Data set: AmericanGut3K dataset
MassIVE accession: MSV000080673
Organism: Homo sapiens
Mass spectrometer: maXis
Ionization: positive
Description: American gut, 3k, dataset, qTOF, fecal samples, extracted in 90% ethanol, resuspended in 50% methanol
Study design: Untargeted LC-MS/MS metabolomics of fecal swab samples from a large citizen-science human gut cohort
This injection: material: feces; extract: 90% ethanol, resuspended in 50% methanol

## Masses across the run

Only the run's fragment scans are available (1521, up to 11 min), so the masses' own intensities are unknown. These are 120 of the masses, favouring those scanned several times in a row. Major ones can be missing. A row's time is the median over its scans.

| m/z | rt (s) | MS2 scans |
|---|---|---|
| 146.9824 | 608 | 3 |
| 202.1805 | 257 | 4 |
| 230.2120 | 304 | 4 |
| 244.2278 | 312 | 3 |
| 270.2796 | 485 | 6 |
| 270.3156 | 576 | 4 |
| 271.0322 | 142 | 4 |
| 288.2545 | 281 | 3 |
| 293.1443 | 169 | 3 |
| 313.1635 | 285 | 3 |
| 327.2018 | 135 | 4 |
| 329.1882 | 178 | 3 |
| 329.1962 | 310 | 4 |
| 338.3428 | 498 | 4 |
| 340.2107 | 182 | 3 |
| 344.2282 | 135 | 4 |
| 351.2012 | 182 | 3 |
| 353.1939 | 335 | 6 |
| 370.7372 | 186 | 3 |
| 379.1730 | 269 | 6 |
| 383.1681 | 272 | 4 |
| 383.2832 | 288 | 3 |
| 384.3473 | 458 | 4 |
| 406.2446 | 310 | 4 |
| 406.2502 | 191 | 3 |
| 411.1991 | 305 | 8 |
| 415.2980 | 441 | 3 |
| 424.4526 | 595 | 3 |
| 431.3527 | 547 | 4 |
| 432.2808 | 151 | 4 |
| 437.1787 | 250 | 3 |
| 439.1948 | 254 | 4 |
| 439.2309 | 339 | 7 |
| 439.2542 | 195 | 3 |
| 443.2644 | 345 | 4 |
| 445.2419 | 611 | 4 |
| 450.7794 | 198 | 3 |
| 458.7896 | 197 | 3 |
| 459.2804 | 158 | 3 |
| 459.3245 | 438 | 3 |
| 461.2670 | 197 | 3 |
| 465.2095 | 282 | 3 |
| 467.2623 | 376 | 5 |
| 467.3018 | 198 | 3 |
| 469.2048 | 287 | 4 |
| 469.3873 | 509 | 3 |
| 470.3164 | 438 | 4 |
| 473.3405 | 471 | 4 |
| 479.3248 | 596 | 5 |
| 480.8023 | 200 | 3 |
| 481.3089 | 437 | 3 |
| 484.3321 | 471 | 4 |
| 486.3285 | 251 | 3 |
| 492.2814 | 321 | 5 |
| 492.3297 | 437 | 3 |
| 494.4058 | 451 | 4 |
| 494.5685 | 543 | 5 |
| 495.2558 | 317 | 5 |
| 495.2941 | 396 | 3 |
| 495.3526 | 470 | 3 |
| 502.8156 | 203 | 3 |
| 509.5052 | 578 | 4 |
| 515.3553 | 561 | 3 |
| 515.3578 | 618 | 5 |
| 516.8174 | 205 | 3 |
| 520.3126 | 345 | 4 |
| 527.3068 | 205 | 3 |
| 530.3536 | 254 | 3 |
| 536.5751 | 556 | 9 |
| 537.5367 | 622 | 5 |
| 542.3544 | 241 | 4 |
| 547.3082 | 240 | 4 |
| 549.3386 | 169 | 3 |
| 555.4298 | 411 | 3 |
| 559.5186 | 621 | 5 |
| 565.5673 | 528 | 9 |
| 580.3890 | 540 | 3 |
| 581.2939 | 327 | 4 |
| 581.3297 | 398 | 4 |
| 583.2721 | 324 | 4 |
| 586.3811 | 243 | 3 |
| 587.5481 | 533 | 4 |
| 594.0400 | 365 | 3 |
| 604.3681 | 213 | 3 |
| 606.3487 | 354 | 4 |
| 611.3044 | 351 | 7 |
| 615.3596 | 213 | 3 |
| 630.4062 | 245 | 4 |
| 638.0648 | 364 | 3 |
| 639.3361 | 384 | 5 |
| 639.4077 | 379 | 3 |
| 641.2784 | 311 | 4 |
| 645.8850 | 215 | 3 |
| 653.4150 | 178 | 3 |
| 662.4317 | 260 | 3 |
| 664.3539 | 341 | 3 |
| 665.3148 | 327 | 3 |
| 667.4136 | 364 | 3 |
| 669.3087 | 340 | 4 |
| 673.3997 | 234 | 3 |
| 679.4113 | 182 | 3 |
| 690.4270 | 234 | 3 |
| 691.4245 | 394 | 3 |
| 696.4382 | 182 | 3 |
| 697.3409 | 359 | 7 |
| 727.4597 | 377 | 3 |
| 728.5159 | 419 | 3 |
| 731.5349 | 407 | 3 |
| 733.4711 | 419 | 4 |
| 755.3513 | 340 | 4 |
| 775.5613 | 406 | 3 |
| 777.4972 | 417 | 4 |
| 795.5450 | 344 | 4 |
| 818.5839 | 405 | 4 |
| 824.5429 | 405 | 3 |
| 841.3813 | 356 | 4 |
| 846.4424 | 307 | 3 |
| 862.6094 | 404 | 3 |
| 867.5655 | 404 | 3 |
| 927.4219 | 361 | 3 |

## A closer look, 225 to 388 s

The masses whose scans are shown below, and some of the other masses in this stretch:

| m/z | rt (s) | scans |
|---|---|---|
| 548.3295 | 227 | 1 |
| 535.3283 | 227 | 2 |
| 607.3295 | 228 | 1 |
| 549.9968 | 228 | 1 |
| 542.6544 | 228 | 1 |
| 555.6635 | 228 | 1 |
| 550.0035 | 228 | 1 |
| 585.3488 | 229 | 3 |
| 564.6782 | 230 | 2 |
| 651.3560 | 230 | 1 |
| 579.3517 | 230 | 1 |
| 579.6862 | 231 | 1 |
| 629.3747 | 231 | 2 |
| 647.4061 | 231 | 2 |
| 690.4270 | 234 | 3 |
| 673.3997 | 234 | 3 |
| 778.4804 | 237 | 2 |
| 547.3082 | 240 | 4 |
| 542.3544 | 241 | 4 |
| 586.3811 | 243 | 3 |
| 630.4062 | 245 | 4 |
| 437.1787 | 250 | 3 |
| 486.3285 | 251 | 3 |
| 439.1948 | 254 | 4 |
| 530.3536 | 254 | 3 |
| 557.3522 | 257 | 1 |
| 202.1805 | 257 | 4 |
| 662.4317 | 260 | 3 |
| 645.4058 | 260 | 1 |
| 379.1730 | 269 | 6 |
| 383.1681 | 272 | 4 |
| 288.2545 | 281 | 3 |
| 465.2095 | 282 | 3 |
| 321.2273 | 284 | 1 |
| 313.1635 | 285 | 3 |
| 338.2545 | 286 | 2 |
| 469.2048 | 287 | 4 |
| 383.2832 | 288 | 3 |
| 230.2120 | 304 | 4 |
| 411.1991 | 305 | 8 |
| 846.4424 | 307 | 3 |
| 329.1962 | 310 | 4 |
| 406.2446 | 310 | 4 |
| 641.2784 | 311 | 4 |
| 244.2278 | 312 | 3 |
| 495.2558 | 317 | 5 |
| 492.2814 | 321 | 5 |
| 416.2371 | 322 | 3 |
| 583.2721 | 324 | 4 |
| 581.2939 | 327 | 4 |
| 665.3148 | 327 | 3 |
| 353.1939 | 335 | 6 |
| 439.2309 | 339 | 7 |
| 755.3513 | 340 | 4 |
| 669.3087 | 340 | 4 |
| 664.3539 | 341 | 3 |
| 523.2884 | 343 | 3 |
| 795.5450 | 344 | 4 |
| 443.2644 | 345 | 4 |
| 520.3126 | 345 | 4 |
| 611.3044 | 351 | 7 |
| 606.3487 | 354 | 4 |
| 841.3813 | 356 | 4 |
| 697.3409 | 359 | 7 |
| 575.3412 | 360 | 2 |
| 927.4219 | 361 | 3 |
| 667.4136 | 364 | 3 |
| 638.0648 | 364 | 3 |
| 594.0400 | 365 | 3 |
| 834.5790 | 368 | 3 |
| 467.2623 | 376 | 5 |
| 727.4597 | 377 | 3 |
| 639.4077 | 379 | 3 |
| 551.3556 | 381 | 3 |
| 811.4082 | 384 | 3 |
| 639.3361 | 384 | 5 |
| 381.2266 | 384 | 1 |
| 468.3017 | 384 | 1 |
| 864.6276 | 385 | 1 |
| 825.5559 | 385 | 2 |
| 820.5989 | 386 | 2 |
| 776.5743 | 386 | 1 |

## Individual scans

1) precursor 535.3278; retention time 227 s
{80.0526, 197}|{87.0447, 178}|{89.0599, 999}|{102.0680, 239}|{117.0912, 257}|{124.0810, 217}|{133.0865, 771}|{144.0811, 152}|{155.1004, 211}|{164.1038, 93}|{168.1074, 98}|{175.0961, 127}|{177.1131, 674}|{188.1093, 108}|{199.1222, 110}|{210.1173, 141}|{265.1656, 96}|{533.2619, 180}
Tentative composition C30H47O8+. A better scan would help confirm this.
Assigned peaks: 87.0447 = C4H7O2+; 117.0912 = C6H13O2+; 175.0961 = C8H15O4+; 265.1656 = C12H25O6+

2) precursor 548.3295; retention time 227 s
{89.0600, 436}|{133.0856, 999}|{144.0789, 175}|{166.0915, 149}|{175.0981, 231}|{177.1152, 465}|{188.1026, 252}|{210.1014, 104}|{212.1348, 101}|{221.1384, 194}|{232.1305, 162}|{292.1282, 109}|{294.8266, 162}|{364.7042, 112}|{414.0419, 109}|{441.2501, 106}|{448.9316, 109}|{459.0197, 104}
Tentative composition C23H50NO13+. A better scan would help confirm this.
Assigned peaks: 89.0600 = C4H9O2+; 175.0981 = C11H13NO+•; 177.1152 = C11H15NO+•; 221.1384 = C10H21O5+; 292.1282 = C16H20O5+•

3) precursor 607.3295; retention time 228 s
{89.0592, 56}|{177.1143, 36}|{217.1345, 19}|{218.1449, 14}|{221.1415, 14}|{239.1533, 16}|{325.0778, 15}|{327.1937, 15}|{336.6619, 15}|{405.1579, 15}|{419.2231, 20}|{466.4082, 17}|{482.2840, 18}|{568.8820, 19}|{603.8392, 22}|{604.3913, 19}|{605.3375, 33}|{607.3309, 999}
Tentative composition C29H51O13+. A better scan would help confirm this.

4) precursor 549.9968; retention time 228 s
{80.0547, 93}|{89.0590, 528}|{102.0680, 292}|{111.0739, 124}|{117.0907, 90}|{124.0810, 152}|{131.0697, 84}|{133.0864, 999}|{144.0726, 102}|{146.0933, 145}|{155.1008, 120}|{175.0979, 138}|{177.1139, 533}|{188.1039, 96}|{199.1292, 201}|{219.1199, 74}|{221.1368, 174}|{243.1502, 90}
Low-mass fragments fit 89.0590 C4H9O2+. Commonly read as 89.0590 (polyethylene glycol unit), though other structures fit. No confident formula. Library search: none.

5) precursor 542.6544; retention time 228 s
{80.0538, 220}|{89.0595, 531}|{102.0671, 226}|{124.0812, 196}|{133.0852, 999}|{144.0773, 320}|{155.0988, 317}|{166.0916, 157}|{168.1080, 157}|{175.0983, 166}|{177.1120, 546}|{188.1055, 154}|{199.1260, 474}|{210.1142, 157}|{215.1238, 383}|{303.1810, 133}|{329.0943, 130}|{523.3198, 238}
Low-mass fragments fit 89.0595 C4H9O2+. Commonly read as 89.0595 (polyethylene glycol unit), though other structures fit. No confident formula. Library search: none.

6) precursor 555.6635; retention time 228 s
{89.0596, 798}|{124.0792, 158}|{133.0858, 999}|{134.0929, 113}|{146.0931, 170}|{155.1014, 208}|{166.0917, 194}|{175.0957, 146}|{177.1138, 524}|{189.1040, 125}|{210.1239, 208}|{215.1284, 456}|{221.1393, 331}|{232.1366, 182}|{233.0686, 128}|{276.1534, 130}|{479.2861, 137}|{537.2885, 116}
Low-mass fragments fit 89.0596 C4H9O2+. Commonly read as 89.0596 (polyethylene glycol unit), though other structures fit. No confident formula. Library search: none.

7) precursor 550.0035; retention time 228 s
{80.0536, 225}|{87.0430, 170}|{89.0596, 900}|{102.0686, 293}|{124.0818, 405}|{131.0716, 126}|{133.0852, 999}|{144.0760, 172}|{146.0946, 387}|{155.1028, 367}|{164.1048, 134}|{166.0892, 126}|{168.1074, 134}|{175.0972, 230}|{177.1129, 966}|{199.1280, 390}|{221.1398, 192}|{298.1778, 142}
Low-mass fragments fit 144.0760 C5H10N3O2+, 89.0596 C4H9O2+, 87.0430 C4H7O2+. Commonly read as 89.0596 (polyethylene glycol unit), though other structures fit. No confident formula. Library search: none.

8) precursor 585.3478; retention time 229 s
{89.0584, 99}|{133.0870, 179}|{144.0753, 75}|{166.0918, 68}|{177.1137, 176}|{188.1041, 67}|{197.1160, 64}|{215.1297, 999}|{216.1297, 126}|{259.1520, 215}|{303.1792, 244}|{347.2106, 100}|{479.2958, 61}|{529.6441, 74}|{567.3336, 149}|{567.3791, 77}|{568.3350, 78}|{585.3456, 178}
Tentative composition C27H53O13+. A better scan would help confirm this.

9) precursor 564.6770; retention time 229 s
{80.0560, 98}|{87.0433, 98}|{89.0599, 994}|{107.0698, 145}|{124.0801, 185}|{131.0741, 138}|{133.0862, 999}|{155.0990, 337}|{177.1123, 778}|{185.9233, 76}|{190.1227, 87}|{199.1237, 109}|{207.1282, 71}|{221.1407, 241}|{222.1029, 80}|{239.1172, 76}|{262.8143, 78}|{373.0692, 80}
Low-mass fragments fit 107.0698 C4H11O3+, 89.0599 C4H9O2+, 87.0433 C4H7O2+. Commonly read as 89.0599 (polyethylene glycol unit), though other structures fit. No confident formula. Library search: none.

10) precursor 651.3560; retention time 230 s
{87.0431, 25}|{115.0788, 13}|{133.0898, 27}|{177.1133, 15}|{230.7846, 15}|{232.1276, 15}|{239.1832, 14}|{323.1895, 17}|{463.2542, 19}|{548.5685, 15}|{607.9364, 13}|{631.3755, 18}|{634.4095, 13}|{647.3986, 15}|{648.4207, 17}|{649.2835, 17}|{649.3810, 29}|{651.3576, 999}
Tentative composition C29H56NaO14+. Another ion of the same compound would help confirm this.

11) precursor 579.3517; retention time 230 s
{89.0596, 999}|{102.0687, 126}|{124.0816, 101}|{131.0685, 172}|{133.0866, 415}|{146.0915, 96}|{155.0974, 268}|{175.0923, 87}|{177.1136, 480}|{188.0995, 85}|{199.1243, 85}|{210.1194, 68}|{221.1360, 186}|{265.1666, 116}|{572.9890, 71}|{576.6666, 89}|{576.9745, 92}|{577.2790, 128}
Tentative composition C32H51O9+. A better scan would help confirm this.

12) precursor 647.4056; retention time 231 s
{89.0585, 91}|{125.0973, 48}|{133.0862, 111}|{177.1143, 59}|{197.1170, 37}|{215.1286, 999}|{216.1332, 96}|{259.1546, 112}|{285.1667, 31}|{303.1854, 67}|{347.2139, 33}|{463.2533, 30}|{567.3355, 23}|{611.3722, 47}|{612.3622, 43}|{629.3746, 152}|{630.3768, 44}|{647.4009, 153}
Low-mass fragments fit 89.0585 C4H9O2+. No confident formula. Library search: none.

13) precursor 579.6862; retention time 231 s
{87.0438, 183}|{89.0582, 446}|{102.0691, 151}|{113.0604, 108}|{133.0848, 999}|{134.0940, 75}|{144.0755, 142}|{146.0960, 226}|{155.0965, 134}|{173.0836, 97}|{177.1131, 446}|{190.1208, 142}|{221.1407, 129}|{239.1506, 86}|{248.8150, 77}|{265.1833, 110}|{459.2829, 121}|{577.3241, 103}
Low-mass fragments fit 146.0960 C10H12N+, 144.0755 C5H10N3O2+, 113.0604 C6H9O2+, 87.0438 C4H7O2+. No confident formula. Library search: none.

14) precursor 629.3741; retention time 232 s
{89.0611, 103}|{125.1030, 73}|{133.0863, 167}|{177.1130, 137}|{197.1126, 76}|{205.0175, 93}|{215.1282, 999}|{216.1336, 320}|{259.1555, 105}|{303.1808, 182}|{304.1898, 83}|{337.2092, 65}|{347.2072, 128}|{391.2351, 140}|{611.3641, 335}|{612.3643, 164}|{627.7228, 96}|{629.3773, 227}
Likely formula C29H56O14 ([M+H]+, ion C29H57O14+). A better scan would help confirm this.
Possible structures for C29H56O14 [M+H]+ (probability): 0.35 C#CCOCCOCCOCCOCCOCCOCCOCCOCCOCCOCCOCCOCCOCCO; 0.65 something else
Assigned peaks: 215.1282 = C11H19O4+; 303.1808 = C15H27O6+; 347.2072 = C17H31O7+; 611.3641 = C29H55O13+ (H2O lost); 629.3773 = precursor

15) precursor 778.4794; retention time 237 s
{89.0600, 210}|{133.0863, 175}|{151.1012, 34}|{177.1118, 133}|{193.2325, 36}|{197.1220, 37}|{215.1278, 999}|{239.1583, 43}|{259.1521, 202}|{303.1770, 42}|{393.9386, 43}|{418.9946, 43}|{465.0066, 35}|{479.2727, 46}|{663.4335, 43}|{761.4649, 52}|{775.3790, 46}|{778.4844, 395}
Likely formula C35H68O17 ([M+NH4]+, ion C35H72NO17+).
Possible structures for C35H68O17 [M+NH4]+ (probability): 0.22 O=C(O)CCCCCCCC(=O)OCCOCCOCCOCCOCCOCCOCCOCCOCCOCCOCCOCCOCCO (in silico); 0.78 something else
Assigned peaks: 89.0600 = C4H9O2+; 177.1118 = C8H17O4+; 215.1278 = C11H19O4+; 259.1521 = C13H23O5+; 663.4335 = C34H63O12+; 778.4844 = precursor

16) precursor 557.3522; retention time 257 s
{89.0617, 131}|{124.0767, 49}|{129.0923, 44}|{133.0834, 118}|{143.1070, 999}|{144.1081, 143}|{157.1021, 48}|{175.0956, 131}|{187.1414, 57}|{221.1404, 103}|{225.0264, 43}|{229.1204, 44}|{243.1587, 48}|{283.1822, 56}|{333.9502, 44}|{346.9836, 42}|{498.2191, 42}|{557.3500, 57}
The ion is C26H53O12+.
Assigned peaks: 143.1070 = C8H15O2+; 175.0956 = C8H15O4+; 229.1204 = C15H17O2+; 243.1587 = C13H23O4+; 557.3500 = precursor

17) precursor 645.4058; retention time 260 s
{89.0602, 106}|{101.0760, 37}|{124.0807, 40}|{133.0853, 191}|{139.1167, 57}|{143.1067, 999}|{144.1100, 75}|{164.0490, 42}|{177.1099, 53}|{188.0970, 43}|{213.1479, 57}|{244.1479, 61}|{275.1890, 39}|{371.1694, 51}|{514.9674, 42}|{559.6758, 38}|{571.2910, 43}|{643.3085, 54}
The ion is C30H61O14+.
Assigned peaks: 89.0602 = C4H9O2+; 143.1067 = C8H15O2+; 213.1479 = C12H21O3+

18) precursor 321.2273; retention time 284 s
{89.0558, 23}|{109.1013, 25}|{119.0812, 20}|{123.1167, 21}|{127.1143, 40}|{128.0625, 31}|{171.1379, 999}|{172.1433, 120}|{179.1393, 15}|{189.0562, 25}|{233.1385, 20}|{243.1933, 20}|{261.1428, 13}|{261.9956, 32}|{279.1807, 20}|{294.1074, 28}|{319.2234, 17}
Likely formula C16H32O6 ([M+H]+, ion C16H33O6+). Class: Fatty Acyls.
Possible structures for C16H32O6 [M+H]+ (probability): 0.32 2-[2-[2-(2-hydroxyethoxy)ethoxy]ethoxy]ethyl octanoate, CCCCCCCC(=O)OCCOCCOCCOCCO; 0.68 something else
Assigned peaks: 171.1379 = C10H19O2+

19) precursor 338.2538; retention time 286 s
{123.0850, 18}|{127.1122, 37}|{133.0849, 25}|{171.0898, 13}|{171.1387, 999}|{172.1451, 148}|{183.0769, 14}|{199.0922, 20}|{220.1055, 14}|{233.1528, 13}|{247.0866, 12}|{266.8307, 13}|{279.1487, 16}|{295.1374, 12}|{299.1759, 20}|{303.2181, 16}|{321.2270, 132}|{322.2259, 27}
Elutes with scan 18, and together they fit one molecule, C16H32O6, as [M+H]+ there and [M+NH4]+ here. Tentatively 2-[2-[2-(2-hydroxyethoxy)ethoxy]ethoxy]ethyl octanoate, CCCCCCCC(=O)OCCOCCOCCOCCO (C16H32O6, [M+NH4]+). Class: Fatty Acyls.
Possible structures for C16H32O6 [M+NH4]+ (probability): 0.69 2-[2-[2-(2-hydroxyethoxy)ethoxy]ethoxy]ethyl octanoate, CCCCCCCC(=O)OCCOCCOCCOCCO; 0.04 CCCCC(CC)C(=O)OCCOCCOCCOCCO; 0.27 something else
Assigned peaks: 171.1387 = C10H19O2+; 321.2270 = C16H33O6+ (NH3 lost)

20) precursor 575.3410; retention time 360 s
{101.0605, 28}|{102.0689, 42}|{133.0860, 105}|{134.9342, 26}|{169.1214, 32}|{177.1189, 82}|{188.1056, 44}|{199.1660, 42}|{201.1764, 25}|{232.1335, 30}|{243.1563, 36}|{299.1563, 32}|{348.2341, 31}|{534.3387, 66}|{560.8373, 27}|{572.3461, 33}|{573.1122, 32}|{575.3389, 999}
Tentative composition C29H51O11+. A better scan would help confirm this.

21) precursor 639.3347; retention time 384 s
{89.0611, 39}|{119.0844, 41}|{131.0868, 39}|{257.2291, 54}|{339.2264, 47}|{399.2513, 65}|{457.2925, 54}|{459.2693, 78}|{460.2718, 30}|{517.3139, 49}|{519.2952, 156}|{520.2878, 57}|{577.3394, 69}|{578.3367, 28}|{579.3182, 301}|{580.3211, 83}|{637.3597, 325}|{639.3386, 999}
Tentative composition C31H52NaO12+. A better scan would help confirm this.
Assigned peaks: 119.0844 = C9H11+; 399.2513 = C23H36NaO4+; 459.2693 = C25H40NaO6+; 519.2952 = C29H43O8+; 520.2878 = C25H44O11+•; 579.3182 = C31H47O10+; 639.3386 = precursor

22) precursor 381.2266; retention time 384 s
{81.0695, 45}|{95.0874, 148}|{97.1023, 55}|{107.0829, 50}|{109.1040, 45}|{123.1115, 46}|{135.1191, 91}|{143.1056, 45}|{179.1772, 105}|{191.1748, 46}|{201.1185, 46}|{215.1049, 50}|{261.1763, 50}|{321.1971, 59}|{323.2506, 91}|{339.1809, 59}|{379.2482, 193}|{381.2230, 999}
The ion is C19H34NaO6+. A better scan would help confirm this.

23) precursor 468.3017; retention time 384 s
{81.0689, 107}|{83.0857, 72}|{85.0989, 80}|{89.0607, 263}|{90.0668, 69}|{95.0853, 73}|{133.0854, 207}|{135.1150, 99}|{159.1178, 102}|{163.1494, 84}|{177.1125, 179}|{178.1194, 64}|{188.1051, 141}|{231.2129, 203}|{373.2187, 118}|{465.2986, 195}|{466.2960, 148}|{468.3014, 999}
Low-mass fragments fit 95.0853 C7H11+, 83.0857 C6H11+. No confident formula. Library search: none.

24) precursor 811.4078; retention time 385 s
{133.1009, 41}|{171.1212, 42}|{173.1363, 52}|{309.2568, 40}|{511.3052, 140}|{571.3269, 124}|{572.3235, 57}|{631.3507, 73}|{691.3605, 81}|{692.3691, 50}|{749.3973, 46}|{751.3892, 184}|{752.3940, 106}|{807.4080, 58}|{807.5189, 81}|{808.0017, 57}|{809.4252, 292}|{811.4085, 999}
Tentative composition C39H64NaO16+. A better scan would help confirm this.

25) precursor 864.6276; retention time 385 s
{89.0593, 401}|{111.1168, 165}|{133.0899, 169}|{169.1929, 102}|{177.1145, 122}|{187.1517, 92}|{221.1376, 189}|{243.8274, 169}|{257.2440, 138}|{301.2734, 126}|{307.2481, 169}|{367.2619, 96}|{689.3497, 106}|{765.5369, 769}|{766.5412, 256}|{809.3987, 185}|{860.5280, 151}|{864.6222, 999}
Tentative composition C42H90NO16+. A better scan would help confirm this.

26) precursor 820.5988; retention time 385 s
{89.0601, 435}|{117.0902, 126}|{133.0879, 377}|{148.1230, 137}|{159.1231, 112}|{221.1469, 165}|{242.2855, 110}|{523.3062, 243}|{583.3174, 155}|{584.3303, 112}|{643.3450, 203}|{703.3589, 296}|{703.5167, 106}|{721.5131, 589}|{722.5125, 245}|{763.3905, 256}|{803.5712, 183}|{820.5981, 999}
Tentative composition C40H86NO15+. A better scan would help confirm this.

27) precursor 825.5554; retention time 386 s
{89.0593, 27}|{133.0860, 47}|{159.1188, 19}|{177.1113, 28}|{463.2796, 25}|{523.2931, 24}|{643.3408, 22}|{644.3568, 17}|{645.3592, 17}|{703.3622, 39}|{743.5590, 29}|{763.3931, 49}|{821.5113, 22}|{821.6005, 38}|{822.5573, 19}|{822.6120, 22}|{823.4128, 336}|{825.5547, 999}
Tentative composition C40H82NaO15+. Another ion of the same compound would help confirm this.

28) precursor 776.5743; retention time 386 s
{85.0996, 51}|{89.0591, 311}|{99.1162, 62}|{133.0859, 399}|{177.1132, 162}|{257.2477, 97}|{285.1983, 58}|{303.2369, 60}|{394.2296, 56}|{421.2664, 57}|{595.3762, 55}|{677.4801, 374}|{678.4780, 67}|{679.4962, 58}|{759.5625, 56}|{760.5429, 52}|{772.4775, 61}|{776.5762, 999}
[M+NH4]+ of C38H78O14; a weak lead is CCCCCCCCCCCCOCCOCCOCCOCCOCCOCCOCCOCCOCCOCCOCCOCCOCCO or something close to it. A better scan would help confirm this.
Assigned peaks: 89.0591 = C4H9O2+; 99.1162 = C7H15+; 257.2477 = C16H33O2+; 677.4801 = C36H69O11+; 678.4780 = C35H68NO11+; 679.4962 = C36H71O11+; 760.5429 = C37H78NO14+ (CH4 lost); 776.5762 = precursor

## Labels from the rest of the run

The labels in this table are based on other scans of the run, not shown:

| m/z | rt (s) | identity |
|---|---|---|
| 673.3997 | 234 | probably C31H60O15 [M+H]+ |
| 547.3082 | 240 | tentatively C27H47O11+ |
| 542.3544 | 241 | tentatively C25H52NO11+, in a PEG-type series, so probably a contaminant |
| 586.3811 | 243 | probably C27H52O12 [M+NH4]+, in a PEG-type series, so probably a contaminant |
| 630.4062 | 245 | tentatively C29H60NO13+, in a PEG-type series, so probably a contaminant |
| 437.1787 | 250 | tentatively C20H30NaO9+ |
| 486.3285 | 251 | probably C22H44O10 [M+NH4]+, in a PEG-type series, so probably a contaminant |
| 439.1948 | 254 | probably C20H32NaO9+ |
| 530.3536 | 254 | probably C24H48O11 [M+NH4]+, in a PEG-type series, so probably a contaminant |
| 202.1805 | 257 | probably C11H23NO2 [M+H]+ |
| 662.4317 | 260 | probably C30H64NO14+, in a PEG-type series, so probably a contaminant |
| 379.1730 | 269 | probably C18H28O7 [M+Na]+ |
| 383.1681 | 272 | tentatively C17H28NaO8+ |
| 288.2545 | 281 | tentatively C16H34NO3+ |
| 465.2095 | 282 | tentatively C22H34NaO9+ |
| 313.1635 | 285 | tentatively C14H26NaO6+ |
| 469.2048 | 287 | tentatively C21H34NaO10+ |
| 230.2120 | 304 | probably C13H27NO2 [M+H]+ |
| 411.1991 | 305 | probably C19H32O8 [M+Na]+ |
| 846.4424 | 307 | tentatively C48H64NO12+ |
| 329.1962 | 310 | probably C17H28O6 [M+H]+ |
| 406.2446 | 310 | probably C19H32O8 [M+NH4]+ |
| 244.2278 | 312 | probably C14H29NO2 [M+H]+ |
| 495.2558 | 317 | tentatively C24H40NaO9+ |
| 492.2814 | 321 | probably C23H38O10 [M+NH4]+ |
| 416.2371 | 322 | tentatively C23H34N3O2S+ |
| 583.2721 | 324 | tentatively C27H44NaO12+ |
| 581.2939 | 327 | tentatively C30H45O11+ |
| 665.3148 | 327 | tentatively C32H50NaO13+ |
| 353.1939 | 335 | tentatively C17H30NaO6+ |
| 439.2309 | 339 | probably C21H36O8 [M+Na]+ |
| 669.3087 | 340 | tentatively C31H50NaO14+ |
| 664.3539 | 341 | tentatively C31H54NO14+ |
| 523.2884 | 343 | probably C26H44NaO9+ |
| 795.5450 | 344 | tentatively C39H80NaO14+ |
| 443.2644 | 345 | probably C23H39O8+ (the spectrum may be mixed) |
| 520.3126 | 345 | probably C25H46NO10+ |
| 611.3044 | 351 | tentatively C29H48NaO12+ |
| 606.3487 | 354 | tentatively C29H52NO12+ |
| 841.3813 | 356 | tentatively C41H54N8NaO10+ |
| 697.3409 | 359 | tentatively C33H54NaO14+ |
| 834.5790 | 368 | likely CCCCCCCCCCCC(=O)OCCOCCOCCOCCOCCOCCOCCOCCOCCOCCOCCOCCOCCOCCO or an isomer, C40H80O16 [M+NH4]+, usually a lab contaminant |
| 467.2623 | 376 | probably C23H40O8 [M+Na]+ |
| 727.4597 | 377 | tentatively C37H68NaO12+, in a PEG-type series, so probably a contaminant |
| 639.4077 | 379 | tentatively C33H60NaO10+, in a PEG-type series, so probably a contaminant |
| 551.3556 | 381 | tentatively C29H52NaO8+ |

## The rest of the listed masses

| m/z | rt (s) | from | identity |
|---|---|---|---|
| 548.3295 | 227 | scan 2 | tentatively C23H50NO13+ |
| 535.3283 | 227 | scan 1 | tentatively C30H47O8+, in a PEG-type series, so probably a contaminant |
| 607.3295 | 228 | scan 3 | tentatively C29H51O13+, in a PEG-type series, so probably a contaminant |
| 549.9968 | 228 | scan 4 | not assigned |
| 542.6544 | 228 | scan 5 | not assigned |
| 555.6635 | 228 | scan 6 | not assigned |
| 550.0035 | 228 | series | probably an ethoxylated polymer, one of a series with steps of C2H4O |
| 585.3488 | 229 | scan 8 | tentatively C27H53O13+ |
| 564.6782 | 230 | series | probably an ethoxylated polymer, one of a series with steps of C2H4O |
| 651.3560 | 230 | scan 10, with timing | probably [M+Na]+ of the molecule that gives 629.3747 (C29H56O14) |
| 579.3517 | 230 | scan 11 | tentatively C32H51O9+, in a PEG-type series, so probably a contaminant |
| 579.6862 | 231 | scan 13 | not assigned |
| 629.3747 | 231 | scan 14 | probably C29H56O14 [M+H]+ |
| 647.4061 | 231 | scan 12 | not assigned |
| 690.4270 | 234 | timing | probably [M+NH4]+ of the molecule that gives 673.3997 (C31H60O15) |
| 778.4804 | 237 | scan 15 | probably C35H68O17 [M+NH4]+ |
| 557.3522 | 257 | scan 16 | C26H53O12+, in a PEG-type series, so probably a contaminant |
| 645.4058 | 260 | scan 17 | C30H61O14+, in a PEG-type series, so probably a contaminant |
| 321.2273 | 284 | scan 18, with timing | probably [M+H]+ of the molecule that gives 338.2545 (C16H32O6), usually a lab contaminant |
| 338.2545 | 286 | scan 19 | tentatively 2-[2-[2-(2-hydroxyethoxy)ethoxy]ethoxy]ethyl octanoate, C16H32O6 [M+NH4]+, usually a lab contaminant |
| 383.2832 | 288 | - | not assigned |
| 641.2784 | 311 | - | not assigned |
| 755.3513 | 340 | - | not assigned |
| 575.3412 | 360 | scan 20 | tentatively C29H51O11+ |
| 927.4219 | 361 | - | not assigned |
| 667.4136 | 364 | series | probably an ethoxylated polymer, one of a series with steps of C2H4O |
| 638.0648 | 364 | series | probably an ethoxylated polymer, one of a series with steps of C2H4O |
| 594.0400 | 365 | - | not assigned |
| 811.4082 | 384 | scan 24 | tentatively C39H64NaO16+ |
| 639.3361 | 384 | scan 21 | tentatively C31H52NaO12+ |
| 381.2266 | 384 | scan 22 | probably C19H34NaO6+ |
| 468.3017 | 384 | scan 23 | not assigned |
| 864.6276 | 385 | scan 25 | tentatively C42H90NO16+, in a PEG-type series, so probably a contaminant |
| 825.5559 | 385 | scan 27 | tentatively C40H82NaO15+ |
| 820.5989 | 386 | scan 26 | tentatively C40H86NO15+, in a PEG-type series, so probably a contaminant |
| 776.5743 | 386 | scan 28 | tentatively CCCCCCCCCCCCOCCOCCOCCOCCOCCOCCOCCOCCOCCOCCOCCOCCOCCO or an isomer, C38H78O14 [M+NH4]+, usually a lab contaminant |

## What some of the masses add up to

- At 231 s, 2 masses probably come from one molecule, C29H56O14: 629.3747 [M+H]+ and 651.3560 [M+Na]+.
- At 234 s, 2 masses probably come from one molecule, C31H60O15: 673.3997 [M+H]+ and 690.4270 [M+NH4]+.
- At 286 s, 2 masses probably come from one molecule, tentatively 2-[2-[2-(2-hydroxyethoxy)ethoxy]ethoxy]ethyl octanoate (C16H32O6), usually a lab contaminant: 338.2545 [M+NH4]+ and 321.2273 [M+H]+.